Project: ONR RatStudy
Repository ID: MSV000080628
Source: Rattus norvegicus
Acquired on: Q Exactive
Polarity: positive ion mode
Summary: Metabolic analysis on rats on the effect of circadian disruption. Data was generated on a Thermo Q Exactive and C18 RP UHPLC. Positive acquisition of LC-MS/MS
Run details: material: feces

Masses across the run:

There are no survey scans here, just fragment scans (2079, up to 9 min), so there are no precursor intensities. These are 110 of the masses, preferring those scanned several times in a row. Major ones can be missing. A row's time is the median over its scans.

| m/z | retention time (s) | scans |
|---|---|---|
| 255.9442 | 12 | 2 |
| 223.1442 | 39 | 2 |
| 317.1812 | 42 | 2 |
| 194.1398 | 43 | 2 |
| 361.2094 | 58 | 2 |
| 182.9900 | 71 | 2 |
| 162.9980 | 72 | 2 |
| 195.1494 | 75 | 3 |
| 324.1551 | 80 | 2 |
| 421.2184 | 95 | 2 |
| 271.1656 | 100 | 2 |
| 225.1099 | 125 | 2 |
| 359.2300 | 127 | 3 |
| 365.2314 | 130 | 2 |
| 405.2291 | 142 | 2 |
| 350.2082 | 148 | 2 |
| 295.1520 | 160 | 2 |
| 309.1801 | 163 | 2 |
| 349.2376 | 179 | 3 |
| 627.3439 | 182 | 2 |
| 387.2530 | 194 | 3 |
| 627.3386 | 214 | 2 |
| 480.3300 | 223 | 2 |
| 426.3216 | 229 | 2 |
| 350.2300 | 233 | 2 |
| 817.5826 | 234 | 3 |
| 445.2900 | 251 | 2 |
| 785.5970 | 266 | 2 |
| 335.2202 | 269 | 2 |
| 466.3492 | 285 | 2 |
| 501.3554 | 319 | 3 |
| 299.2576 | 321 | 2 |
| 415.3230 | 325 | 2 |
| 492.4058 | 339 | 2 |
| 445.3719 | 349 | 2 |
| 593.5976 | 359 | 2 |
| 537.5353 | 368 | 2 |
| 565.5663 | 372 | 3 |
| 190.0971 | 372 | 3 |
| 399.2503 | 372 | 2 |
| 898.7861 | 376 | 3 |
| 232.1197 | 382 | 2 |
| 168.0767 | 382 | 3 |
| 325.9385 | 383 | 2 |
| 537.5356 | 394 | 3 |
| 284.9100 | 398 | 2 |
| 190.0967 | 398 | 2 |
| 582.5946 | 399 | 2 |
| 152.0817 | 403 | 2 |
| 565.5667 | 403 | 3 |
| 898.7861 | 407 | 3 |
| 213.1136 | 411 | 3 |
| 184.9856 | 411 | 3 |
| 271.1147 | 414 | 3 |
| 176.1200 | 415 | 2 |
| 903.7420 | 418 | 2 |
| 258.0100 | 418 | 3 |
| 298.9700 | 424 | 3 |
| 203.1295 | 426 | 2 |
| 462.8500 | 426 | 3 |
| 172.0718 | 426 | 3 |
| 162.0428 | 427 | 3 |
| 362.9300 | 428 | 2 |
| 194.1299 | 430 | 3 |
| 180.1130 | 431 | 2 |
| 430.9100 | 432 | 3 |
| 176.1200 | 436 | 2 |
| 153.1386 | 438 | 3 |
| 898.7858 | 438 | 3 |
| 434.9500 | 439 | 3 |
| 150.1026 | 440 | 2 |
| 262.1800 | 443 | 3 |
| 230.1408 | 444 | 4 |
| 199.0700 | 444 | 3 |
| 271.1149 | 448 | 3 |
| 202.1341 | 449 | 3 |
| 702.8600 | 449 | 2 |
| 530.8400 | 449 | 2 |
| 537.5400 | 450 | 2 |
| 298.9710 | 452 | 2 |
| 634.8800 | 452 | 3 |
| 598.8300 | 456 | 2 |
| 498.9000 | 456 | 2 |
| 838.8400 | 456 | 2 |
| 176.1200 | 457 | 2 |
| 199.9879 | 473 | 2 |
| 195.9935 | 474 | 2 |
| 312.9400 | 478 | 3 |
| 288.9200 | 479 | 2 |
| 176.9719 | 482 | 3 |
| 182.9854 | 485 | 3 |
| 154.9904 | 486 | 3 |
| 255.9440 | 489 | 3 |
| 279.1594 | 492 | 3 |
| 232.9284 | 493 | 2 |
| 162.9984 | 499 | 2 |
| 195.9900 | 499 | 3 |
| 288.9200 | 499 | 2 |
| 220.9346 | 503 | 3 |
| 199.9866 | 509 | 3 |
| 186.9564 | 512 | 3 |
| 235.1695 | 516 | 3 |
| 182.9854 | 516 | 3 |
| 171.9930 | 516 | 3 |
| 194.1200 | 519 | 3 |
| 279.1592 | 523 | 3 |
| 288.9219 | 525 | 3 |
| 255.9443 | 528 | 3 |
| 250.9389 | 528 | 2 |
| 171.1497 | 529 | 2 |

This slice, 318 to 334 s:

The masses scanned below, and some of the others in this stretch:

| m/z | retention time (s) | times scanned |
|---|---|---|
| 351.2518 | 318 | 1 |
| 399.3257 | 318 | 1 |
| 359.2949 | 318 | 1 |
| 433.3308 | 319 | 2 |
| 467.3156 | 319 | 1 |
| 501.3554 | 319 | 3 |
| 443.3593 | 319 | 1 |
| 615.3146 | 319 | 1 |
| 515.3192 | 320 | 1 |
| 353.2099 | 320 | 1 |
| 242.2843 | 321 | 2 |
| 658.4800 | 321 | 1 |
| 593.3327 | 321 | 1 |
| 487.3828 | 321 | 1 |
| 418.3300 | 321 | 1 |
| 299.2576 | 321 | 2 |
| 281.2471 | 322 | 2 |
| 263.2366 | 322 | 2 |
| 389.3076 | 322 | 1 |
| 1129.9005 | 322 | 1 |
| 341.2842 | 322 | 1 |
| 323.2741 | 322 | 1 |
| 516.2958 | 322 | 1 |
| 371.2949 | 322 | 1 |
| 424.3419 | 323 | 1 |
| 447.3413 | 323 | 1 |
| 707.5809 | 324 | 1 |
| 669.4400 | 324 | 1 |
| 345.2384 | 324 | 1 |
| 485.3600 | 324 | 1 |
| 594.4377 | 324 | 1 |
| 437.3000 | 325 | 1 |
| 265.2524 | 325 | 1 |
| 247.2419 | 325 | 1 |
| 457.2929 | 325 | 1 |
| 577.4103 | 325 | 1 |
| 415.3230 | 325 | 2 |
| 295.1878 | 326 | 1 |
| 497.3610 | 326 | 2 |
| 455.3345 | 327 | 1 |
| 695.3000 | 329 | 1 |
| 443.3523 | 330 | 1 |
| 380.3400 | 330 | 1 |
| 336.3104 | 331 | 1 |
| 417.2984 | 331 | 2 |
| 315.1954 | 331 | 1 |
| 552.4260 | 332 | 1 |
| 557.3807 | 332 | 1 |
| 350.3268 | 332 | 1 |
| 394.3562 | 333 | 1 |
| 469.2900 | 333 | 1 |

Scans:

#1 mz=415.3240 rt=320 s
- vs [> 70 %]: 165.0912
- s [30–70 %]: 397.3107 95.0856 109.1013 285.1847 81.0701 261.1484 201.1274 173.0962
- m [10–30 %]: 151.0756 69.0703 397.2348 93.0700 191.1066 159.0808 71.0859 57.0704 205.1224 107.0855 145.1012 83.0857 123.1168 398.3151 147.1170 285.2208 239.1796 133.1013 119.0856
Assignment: Low-mass fragments fit 147.1170 C11H15+, 145.1012 C11H13+, 133.1013 C10H13+, 123.1168 C9H15+, 119.0856 C9H11+, 109.1013 C8H13+, 107.0855 C8H11+, 95.0856 C7H11+, 93.0700 C7H9+, 83.0857 C6H11+, 81.0701 C6H9+, 71.0859 C5H11+, 69.0703 C5H9+, 57.0704 C4H9+.

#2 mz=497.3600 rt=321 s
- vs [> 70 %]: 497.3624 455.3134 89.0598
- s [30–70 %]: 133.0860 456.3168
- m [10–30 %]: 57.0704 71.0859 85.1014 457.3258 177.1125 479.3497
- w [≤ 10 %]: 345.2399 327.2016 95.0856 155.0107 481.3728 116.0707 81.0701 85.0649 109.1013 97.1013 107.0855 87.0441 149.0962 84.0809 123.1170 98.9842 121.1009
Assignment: Best ion formula, uncertain: C30H50NaO4+. Estimated probability 0.54.
Fragment ions: 57.0704: C4H9+; 71.0859: C5H11+; 81.0701: C6H9+; 85.0649: C5H9O+; 85.1014: C6H13+; 87.0441: C4H7O2+; 95.0856: C7H11+; 97.1013: C7H13+; 107.0855: C8H11+; 109.1013: C8H13+; 121.1009: C9H13+; 123.1170: C9H15+; 149.0962: C10H13O+; 345.2399: C20H34NaO3+; 455.3134: C27H44NaO4+; 479.3497: C30H48NaO3+; 497.3624: precursor

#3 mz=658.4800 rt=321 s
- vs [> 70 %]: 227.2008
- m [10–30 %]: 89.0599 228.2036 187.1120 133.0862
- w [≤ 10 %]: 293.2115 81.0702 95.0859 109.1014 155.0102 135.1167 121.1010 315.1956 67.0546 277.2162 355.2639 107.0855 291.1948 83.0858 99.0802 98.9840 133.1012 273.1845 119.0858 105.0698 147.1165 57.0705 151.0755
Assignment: Low-mass fragments fit 135.1167 C10H15+, 133.1012 C10H13+, 121.1010 C9H13+, 119.0858 C9H11+, 109.1014 C8H13+, 107.0855 C8H11+, 95.0859 C7H11+, 89.0599 C4H9O2+, 83.0858 C6H11+, 81.0702 C6H9+, 67.0546 C5H7+.

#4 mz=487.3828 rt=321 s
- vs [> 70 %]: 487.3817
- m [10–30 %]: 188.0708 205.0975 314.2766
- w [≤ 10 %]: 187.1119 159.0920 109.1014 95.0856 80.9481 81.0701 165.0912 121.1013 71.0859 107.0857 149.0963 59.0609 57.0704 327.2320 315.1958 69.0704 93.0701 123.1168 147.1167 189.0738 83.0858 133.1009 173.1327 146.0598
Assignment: Low-mass fragments fit 173.1327 C13H17+, 159.0920 C10H11N2+, 147.1167 C11H15+, 133.1009 C10H13+, 123.1168 C9H15+, 121.1013 C9H13+, 109.1014 C8H13+, 107.0857 C8H11+, 95.0856 C7H11+, 93.0701 C7H9+, 83.0858 C6H11+, 81.0701 C6H9+, 71.0859 C5H11+, 69.0704 C5H9+, 59.0609 C2H7N2+, 57.0704 C4H9+.

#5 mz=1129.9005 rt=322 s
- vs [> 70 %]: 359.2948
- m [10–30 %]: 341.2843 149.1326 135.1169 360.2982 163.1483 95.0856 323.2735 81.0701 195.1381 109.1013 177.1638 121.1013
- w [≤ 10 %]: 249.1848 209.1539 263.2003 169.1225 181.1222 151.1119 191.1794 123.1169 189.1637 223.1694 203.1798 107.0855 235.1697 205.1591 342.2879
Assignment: Low-mass fragments fit 163.1483 C12H19+, 149.1326 C11H17+, 135.1169 C10H15+, 123.1169 C9H15+, 121.1013 C9H13+, 109.1013 C8H13+, 95.0856 C7H11+, 81.0701 C6H9+.

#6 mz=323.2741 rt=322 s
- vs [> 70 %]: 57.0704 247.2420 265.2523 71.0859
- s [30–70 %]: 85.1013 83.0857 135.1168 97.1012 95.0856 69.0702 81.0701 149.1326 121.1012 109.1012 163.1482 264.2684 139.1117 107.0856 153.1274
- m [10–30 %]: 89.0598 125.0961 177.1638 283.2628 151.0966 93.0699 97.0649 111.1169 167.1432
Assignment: Best ion formula, uncertain: C24H35+. This ion alone may not settle the call. Estimated probability 0.84.
Fragment ions: 57.0704: C4H9+; 69.0702: C5H9+; 71.0859: C5H11+; 81.0701: C6H9+; 83.0857: C6H11+; 85.1013: C6H13+; 93.0699: C7H9+; 95.0856: C7H11+; 97.1012: C7H13+; 107.0856: C8H11+; 109.1012: C8H13+; 111.1169: C8H15+; 121.1012: C9H13+; 135.1168: C10H15+; 149.1326: C11H17+; 163.1482: C12H19+; 177.1638: C13H21+; 247.2420: C18H31+

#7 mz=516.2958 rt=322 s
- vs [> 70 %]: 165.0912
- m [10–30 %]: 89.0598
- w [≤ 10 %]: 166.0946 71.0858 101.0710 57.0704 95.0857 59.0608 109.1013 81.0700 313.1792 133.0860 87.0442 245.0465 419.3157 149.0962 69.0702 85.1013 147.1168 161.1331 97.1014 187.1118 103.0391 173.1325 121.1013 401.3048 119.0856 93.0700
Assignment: Low-mass fragments fit 109.1013 C8H13+, 101.0710 C4H9N2O+, 95.0857 C7H11+, 89.0598 C4H9O2+, 81.0700 C6H9+, 71.0858 C5H11+, 59.0608 C2H7N2+, 57.0704 C4H9+.

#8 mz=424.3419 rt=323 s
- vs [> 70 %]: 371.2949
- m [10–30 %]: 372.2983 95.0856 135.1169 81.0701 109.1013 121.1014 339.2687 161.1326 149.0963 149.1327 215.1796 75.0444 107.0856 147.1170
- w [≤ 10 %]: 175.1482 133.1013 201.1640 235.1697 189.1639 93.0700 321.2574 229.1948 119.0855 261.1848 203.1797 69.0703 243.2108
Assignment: [M+NH4]+ of C25H42O4; probably Methyl Deoxycholate, COC(=O)CCC(C)C1CCC2C3CCC4CC(O)CCC4(C)C3CC(O)C12C or a near isomer. Estimated probability 0.87. Likely class: Steroids and steroid derivatives.
Possible structures for C25H42O4 [M+NH4]+ (probability): Methyl Deoxycholate, COC(=O)CCC(C)C1CCC2C3CCC4CC(O)CCC4(C)C3CC(O)C12C: 0.38; COC(=O)CCC(C)C1CCC2C3C(O)CC4CC(O)CCC4(C)C3CCC12C: 0.08; COC(=O)CCC(C)C1CCC2C3CC(O)C4CC(O)CCC4(C)C3CCC12C: 0.04; COC(=O)CCC(C)C1CCC2C3CCC4CC(O)CCC4(C)C3C(O)CC12C: 0.03; not listed: 0.47
Fragment ions: 69.0703: C5H9+; 75.0444: C3H7O2+; 81.0701: C6H9+; 93.0700: C7H9+; 95.0856: C7H11+; 107.0856: C8H11+; 109.1013: C8H13+; 119.0855: C9H11+; 121.1014: C9H13+; 133.1013: C10H13+; 135.1169: C10H15+; 147.1170: C11H15+; 149.0963: C10H13O+; 149.1327: C11H17+; 161.1326: C12H17+; 175.1482: C13H19+; 189.1639: C14H21+; 201.1640: C15H21+; 203.1797: C15H23+; 215.1796: C16H23+; 229.1948: C17H25+; 235.1697: C15H23O2+; 321.2574: C24H33+; 339.2687: C24H35O+; 371.2949: C25H39O2+

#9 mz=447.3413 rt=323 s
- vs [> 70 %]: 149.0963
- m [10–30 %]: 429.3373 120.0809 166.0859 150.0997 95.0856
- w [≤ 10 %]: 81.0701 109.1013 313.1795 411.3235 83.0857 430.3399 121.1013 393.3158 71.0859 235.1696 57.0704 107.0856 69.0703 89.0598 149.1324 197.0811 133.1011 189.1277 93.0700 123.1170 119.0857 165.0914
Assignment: Low-mass fragments fit 149.1324 C11H17+, 121.1013 C9H13+, 120.0809 C8H10N+, 109.1013 C8H13+, 107.0856 C8H11+, 95.0856 C7H11+, 89.0598 C4H9O2+, 83.0857 C6H11+, 81.0701 C6H9+, 71.0859 C5H11+, 69.0703 C5H9+, 57.0704 C4H9+. Ranked ion formulas (unconfirmed): C23H47N2O6+, score 0.13.

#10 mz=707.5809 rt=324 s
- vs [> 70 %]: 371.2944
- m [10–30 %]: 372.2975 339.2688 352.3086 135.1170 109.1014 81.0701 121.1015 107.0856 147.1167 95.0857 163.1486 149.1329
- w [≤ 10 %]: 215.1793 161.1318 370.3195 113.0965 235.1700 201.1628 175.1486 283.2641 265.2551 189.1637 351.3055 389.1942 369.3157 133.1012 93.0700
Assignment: Low-mass fragments fit 163.1486 C12H19+, 149.1329 C11H17+, 147.1167 C11H15+, 135.1170 C10H15+, 133.1012 C10H13+, 121.1015 C9H13+, 109.1014 C8H13+, 107.0856 C8H11+, 95.0857 C7H11+, 93.0700 C7H9+, 81.0701 C6H9+.

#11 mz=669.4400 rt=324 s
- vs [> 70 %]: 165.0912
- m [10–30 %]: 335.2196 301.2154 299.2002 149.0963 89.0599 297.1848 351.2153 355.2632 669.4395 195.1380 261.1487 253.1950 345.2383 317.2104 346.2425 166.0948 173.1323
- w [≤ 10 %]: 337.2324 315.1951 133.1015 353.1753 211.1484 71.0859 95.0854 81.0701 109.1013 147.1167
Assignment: Best ion formula, uncertain: C40H61O8+. This ion alone may not settle the call. Estimated probability 0.52.
Fragment ions: 71.0859: C5H11+; 81.0701: C6H9+; 95.0854: C7H11+; 109.1013: C8H13+; 133.1015: C10H13+; 147.1167: C11H15+; 149.0963: C10H13O+; 165.0912: C10H13O2+; 173.1323: C13H17+; 195.1380: C12H19O2+; 211.1484: C16H19+; 253.1950: C19H25+; 261.1487: C16H21O3+; 297.1848: C20H25O2+; 299.2002: C20H27O2+; 301.2154: C20H29O2+; 315.1951: C20H27O3+; 317.2104: C20H29O3+; 351.2153: C20H31O5+; 353.1753: C22H25O4+; 355.2632: C24H35O2+; 669.4395: precursor

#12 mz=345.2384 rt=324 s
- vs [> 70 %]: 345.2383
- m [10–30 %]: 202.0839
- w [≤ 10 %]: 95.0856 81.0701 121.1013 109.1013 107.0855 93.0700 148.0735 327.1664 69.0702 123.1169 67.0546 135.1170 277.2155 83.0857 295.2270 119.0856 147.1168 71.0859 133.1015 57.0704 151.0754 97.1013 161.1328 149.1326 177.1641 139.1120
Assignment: Low-mass fragments fit 161.1328 C12H17+, 149.1326 C11H17+, 147.1168 C11H15+, 135.1170 C10H15+, 133.1015 C10H13+, 123.1169 C9H15+, 121.1013 C9H13+, 119.0856 C9H11+, 109.1013 C8H13+, 107.0855 C8H11+, 97.1013 C7H13+, 95.0856 C7H11+, 93.0700 C7H9+, 83.0857 C6H11+, 81.0701 C6H9+, 71.0859 C5H11+, 69.0702 C5H9+, 67.0546 C5H7+, 57.0704 C4H9+. Ranked ion formulas (unconfirmed): C17H33N2O5+, score 0.26.

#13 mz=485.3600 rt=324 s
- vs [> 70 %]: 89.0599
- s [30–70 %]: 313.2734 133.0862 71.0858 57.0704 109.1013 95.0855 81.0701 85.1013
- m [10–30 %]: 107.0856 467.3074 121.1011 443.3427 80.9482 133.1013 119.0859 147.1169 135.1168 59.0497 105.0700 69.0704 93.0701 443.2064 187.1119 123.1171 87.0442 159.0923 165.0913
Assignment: Low-mass fragments fit 147.1169 C11H15+, 135.1168 C10H15+, 133.1013 C10H13+, 123.1171 C9H15+, 121.1011 C9H13+, 119.0859 C9H11+, 109.1013 C8H13+, 107.0856 C8H11+, 105.0700 C8H9+, 95.0855 C7H11+, 93.0701 C7H9+, 89.0599 C4H9O2+, 87.0442 C4H7O2+, 85.1013 C6H13+, 81.0701 C6H9+, 71.0858 C5H11+, 69.0704 C5H9+, 59.0497 C3H7O+, 57.0704 C4H9+. Ranked ion formulas (unconfirmed): C26H49N2O6+, score 0.14. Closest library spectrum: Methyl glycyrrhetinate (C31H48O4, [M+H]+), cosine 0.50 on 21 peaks; too weak to name it.

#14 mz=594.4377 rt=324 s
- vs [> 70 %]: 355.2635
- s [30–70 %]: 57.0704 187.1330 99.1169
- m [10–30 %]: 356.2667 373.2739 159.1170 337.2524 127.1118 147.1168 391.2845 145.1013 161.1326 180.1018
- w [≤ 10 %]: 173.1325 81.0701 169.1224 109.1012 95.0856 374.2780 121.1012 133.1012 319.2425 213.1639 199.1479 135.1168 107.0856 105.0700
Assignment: Best ion formula, uncertain: C34H60NO7+. Estimated probability 0.52.
Fragment ions: 57.0704: C4H9+; 81.0701: C6H9+; 95.0856: C7H11+; 99.1169: C7H15+; 105.0700: C8H9+; 107.0856: C8H11+; 109.1012: C8H13+; 121.1012: C9H13+; 127.1118: C8H15O+; 133.1012: C10H13+; 135.1168: C10H15+; 145.1013: C11H13+; 147.1168: C11H15+; 159.1170: C12H15+; 161.1326: C12H17+; 169.1224: C10H17O2+; 173.1325: C13H17+; 180.1018: C10H14NO2+; 187.1330: C10H19O3+; 199.1479: C15H19+; 213.1639: C16H21+; 319.2425: C24H31+; 373.2739: C24H37O3+; 391.2845: C24H39O4+

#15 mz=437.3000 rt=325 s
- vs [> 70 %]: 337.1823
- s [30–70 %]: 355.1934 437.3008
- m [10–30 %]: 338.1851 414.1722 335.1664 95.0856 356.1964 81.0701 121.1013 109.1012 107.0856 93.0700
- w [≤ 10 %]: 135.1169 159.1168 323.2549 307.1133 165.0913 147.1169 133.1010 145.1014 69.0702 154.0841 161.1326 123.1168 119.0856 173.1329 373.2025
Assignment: Low-mass fragments fit 173.1329 C13H17+, 161.1326 C12H17+, 159.1168 C12H15+, 147.1169 C11H15+, 145.1014 C11H13+, 135.1169 C10H15+, 133.1010 C10H13+, 123.1168 C9H15+, 121.1013 C9H13+, 119.0856 C9H11+, 109.1012 C8H13+, 107.0856 C8H11+, 95.0856 C7H11+, 93.0700 C7H9+, 81.0701 C6H9+, 69.0702 C5H9+.

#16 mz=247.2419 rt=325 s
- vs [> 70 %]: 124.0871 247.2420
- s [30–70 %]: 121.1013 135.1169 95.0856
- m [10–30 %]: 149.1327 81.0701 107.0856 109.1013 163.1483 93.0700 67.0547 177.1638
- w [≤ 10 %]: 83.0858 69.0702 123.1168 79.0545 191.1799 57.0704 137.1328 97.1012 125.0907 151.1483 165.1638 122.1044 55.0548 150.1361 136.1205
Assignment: Composition C18H31+; not identified further. Estimated probability 1.00.
Possible structures (probability): octadeca-7,9,12-trien-6-ol, CCCCCC=CCC=CC=CC(O)CCCCC as [M+H-H2O]+: 0.16; octadeca-9,12,15-trien-8-ol, CCC=CCC=CCC=CC(O)CCCCCCC as [M+H-H2O]+: 0.08; octadeca-3,6,9,12-tetraene, CCC=CCC=CCC=CCC=CCCCCC as [M+H]+: 0.06; not listed: 0.70
Fragment ions: 55.0548: C4H7+; 57.0704: C4H9+; 67.0547: C5H7+; 69.0702: C5H9+; 79.0545: C6H7+; 81.0701: C6H9+; 83.0858: C6H11+; 93.0700: C7H9+; 95.0856: C7H11+; 97.1012: C7H13+; 107.0856: C8H11+; 109.1013: C8H13+; 121.1013: C9H13+; 123.1168: C9H15+; 135.1169: C10H15+; 137.1328: C10H17+; 149.1327: C11H17+; 151.1483: C11H19+; 163.1483: C12H19+; 165.1638: C12H21+; 177.1638: C13H21+; 191.1799: C14H23+; 247.2420: precursor

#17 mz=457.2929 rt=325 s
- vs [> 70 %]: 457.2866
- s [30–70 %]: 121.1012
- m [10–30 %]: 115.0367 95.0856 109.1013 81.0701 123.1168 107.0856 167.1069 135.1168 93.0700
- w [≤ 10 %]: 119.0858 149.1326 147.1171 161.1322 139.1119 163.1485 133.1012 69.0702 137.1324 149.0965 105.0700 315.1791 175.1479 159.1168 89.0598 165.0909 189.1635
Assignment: Low-mass fragments fit 163.1485 C12H19+, 161.1322 C12H17+, 159.1168 C12H15+, 149.1326 C11H17+, 149.0965 C10H13O+, 147.1171 C11H15+, 137.1324 C10H17+, 135.1168 C10H15+, 133.1012 C10H13+, 123.1168 C9H15+, 121.1012 C9H13+, 119.0858 C9H11+, 109.1013 C8H13+, 107.0856 C8H11+, 105.0700 C8H9+, 95.0856 C7H11+, 93.0700 C7H9+, 89.0598 C4H9O2+, 81.0701 C6H9+, 69.0702 C5H9+.

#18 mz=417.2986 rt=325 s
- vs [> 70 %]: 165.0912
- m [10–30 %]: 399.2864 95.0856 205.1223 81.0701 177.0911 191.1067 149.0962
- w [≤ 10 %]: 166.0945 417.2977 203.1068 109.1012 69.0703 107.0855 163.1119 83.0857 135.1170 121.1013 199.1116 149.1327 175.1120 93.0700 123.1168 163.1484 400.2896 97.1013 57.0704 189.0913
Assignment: Likely formula C26H40O4 ([M+H]+, ion C26H41O4+). Estimated probability 0.85.
Possible structures for C26H40O4 [M+H]+ (probability): CC(=CCCCCC(C)C(=O)O)CCCC1(C)CCc2c(C)c(O)c(C)c(C)c2O1: 0.08; CC(=CCCC(C)CCCC1(C)CCc2c(C)c(O)c(C)c(C)c2O1)CCC(=O)O (in silico): 0.05; not listed: 0.87
Fragment ions: 57.0704: C4H9+; 69.0703: C5H9+; 81.0701: C6H9+; 83.0857: C6H11+; 93.0700: C7H9+; 95.0856: C7H11+; 97.1013: C7H13+; 107.0855: C8H11+; 109.1012: C8H13+; 121.1013: C9H13+; 123.1168: C9H15+; 135.1170: C10H15+; 149.0962: C10H13O+; 149.1327: C11H17+; 163.1119: C11H15O+; 163.1484: C12H19+; 165.0912: C10H13O2+; 175.1120: C12H15O+; 177.0911: C11H13O2+; 191.1067: C12H15O2+; 199.1116: C14H15O+; 203.1068: C13H15O2+; 205.1223: C13H17O2+; 417.2977: precursor

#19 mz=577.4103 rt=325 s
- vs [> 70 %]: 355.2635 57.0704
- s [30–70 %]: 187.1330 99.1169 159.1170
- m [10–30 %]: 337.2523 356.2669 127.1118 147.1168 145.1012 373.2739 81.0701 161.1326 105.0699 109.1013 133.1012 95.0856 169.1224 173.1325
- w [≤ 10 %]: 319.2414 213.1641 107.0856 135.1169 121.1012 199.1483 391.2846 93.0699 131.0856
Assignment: Best ion formula, uncertain: C34H57O7+. Estimated probability 0.56.
Fragment ions: 57.0704: C4H9+; 81.0701: C6H9+; 93.0699: C7H9+; 95.0856: C7H11+; 99.1169: C7H15+; 105.0699: C8H9+; 107.0856: C8H11+; 109.1013: C8H13+; 121.1012: C9H13+; 127.1118: C8H15O+; 131.0856: C10H11+; 133.1012: C10H13+; 135.1169: C10H15+; 145.1012: C11H13+; 147.1168: C11H15+; 159.1170: C12H15+; 161.1326: C12H17+; 169.1224: C10H17O2+; 173.1325: C13H17+; 187.1330: C10H19O3+; 199.1483: C15H19+; 213.1641: C16H21+; 355.2635: C24H35O2+; 373.2739: C24H37O3+; 391.2846: C24H39O4+

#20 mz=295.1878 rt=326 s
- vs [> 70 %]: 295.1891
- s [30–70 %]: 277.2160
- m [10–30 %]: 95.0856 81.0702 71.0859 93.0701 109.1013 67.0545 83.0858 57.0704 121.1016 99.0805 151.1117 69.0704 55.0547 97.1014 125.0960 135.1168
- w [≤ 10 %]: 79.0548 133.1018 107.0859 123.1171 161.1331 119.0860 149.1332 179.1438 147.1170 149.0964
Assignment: Best ion formula, uncertain: C17H27O4+. Estimated probability 0.73.
Fragment ions: 55.0547: C4H7+; 57.0704: C4H9+; 67.0545: C5H7+; 69.0704: C5H9+; 71.0859: C5H11+; 79.0548: C6H7+; 81.0702: C6H9+; 83.0858: C6H11+; 93.0701: C7H9+; 95.0856: C7H11+; 97.1014: C7H13+; 99.0805: C6H11O+; 107.0859: C8H11+; 109.1013: C8H13+; 119.0860: C9H11+; 121.1016: C9H13+; 123.1171: C9H15+; 125.0960: C8H13O+; 133.1018: C10H13+; 135.1168: C10H15+; 147.1170: C11H15+; 149.0964: C10H13O+; 149.1332: C11H17+; 151.1117: C10H15O+; 161.1331: C12H17+; 179.1438: C12H19O+; 295.1891: precursor

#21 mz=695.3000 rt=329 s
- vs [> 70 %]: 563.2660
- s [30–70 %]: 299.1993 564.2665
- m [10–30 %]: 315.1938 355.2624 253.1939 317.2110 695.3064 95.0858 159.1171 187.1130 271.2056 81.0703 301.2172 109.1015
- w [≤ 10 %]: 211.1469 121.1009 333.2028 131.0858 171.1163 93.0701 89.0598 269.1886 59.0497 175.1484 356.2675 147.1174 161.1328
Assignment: Low-mass fragments fit 171.1163 C13H15+, 161.1328 C12H17+, 159.1171 C12H15+, 147.1174 C11H15+, 131.0858 C10H11+, 121.1009 C9H13+, 109.1015 C8H13+, 95.0858 C7H11+, 93.0701 C7H9+, 89.0598 C4H9O2+, 81.0703 C6H9+, 59.0497 C3H7O+.

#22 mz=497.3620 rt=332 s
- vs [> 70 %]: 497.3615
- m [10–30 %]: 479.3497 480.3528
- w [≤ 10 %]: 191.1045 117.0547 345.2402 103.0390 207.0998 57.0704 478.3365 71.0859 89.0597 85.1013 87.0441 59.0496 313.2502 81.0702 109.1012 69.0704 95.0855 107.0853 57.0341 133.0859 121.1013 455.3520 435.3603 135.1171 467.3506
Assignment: Likely formula C30H50O4 ([M+Na]+, ion C30H50NaO4+). A better scan would help confirm this. Estimated probability 0.70.
Possible structures for C30H50O4 [M+Na]+ (probability): CC(C)=CCCC(C)=CC(O)CC(C)=CCCC1(C)C(CCCO)C(=C(C)C=O)CCC1(C)O: 0.12; Isoiridogermanal, CC(C)=CCCC(C)=CCC(O)C(C)=CCCC1(C)C(CCCO)C(=C(C)C=O)CCC1(C)O: 0.06; not listed: 0.82
Fragment ions: 57.0341: C3H5O+; 57.0704: C4H9+; 59.0496: C3H7O+; 69.0704: C5H9+; 71.0859: C5H11+; 81.0702: C6H9+; 85.1013: C6H13+; 87.0441: C4H7O2+; 95.0855: C7H11+; 103.0390: C4H7O3+; 107.0853: C8H11+; 109.1012: C8H13+; 117.0547: C5H9O3+; 121.1013: C9H13+; 135.1171: C10H15+; 191.1045: C10H16NaO2+; 207.0998: C10H16NaO3+; 313.2502: C20H34NaO+; 345.2402: C20H34NaO3+; 435.3603: C29H48NaO+; 467.3506: C29H48NaO3+; 479.3497: C30H48NaO3+; 497.3615: precursor

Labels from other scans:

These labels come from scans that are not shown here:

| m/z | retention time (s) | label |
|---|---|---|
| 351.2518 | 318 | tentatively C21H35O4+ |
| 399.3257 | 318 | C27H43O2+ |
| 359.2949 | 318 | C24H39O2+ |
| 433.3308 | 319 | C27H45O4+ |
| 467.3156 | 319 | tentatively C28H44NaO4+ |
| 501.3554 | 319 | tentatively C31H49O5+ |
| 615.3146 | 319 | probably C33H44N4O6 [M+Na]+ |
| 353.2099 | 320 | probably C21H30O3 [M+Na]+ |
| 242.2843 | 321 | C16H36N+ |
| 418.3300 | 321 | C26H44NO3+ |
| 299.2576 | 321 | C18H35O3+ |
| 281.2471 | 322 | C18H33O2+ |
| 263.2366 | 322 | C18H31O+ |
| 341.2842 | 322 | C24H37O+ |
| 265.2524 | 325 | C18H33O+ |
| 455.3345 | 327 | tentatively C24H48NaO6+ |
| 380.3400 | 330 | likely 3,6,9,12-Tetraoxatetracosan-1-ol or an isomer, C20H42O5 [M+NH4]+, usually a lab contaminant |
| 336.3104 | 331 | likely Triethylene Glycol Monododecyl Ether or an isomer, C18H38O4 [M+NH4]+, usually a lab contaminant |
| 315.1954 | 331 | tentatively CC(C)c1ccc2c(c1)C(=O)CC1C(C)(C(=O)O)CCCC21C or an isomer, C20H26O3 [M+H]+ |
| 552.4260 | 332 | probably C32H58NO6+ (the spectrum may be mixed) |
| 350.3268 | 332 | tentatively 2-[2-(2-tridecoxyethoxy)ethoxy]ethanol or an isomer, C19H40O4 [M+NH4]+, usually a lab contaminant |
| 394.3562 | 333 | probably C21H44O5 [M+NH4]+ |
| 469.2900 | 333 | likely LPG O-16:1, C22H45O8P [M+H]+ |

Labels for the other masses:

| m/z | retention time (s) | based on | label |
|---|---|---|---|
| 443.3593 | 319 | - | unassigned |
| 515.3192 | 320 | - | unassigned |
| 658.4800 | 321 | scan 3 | unassigned |
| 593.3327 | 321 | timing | probably [M+H]+ of the molecule that gives 615.3146 (C33H44N4O6) |
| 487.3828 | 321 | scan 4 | unassigned |
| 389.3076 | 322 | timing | probably [M+H-H2O]+ of the molecule that gives 424.3419 (likely Methyl Deoxycholate or an isomer) |
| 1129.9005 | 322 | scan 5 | unassigned |
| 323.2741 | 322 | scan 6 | tentatively C24H35+ |
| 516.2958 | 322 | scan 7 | unassigned |
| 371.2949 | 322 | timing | probably [M+H-2H2O]+ of the molecule that gives 424.3419 (likely Methyl Deoxycholate or an isomer) |
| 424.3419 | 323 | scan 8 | likely Methyl Deoxycholate or an isomer, C25H42O4 [M+NH4]+ |
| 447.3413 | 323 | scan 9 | unassigned |
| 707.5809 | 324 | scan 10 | unassigned |
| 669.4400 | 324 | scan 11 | tentatively C40H61O8+ |
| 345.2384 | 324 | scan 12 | unassigned |
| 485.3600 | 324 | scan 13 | unassigned |
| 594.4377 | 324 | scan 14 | tentatively C34H60NO7+ |
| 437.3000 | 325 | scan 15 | unassigned |
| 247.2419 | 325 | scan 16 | C18H31+ |
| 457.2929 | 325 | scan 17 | unassigned |
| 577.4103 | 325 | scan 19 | tentatively C34H57O7+ |
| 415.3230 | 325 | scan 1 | unassigned |
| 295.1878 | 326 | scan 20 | tentatively C17H27O4+ |
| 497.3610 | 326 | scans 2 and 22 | probably C30H50O4 [M+Na]+ |
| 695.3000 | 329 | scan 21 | unassigned |
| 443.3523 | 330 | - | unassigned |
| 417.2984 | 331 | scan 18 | probably C26H40O4 [M+H]+ |
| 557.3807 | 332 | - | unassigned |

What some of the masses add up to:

- At 319 s, 2 masses probably come from one molecule, C33H44N4O6: 615.3146 [M+Na]+ and 593.3327 [M+H]+.
- At 323 s, 3 masses probably come from one molecule, likely Methyl Deoxycholate or an isomer (C25H42O4): 424.3419 [M+NH4]+, 389.3076 [M+H-H2O]+ and 371.2949 [M+H-2H2O]+.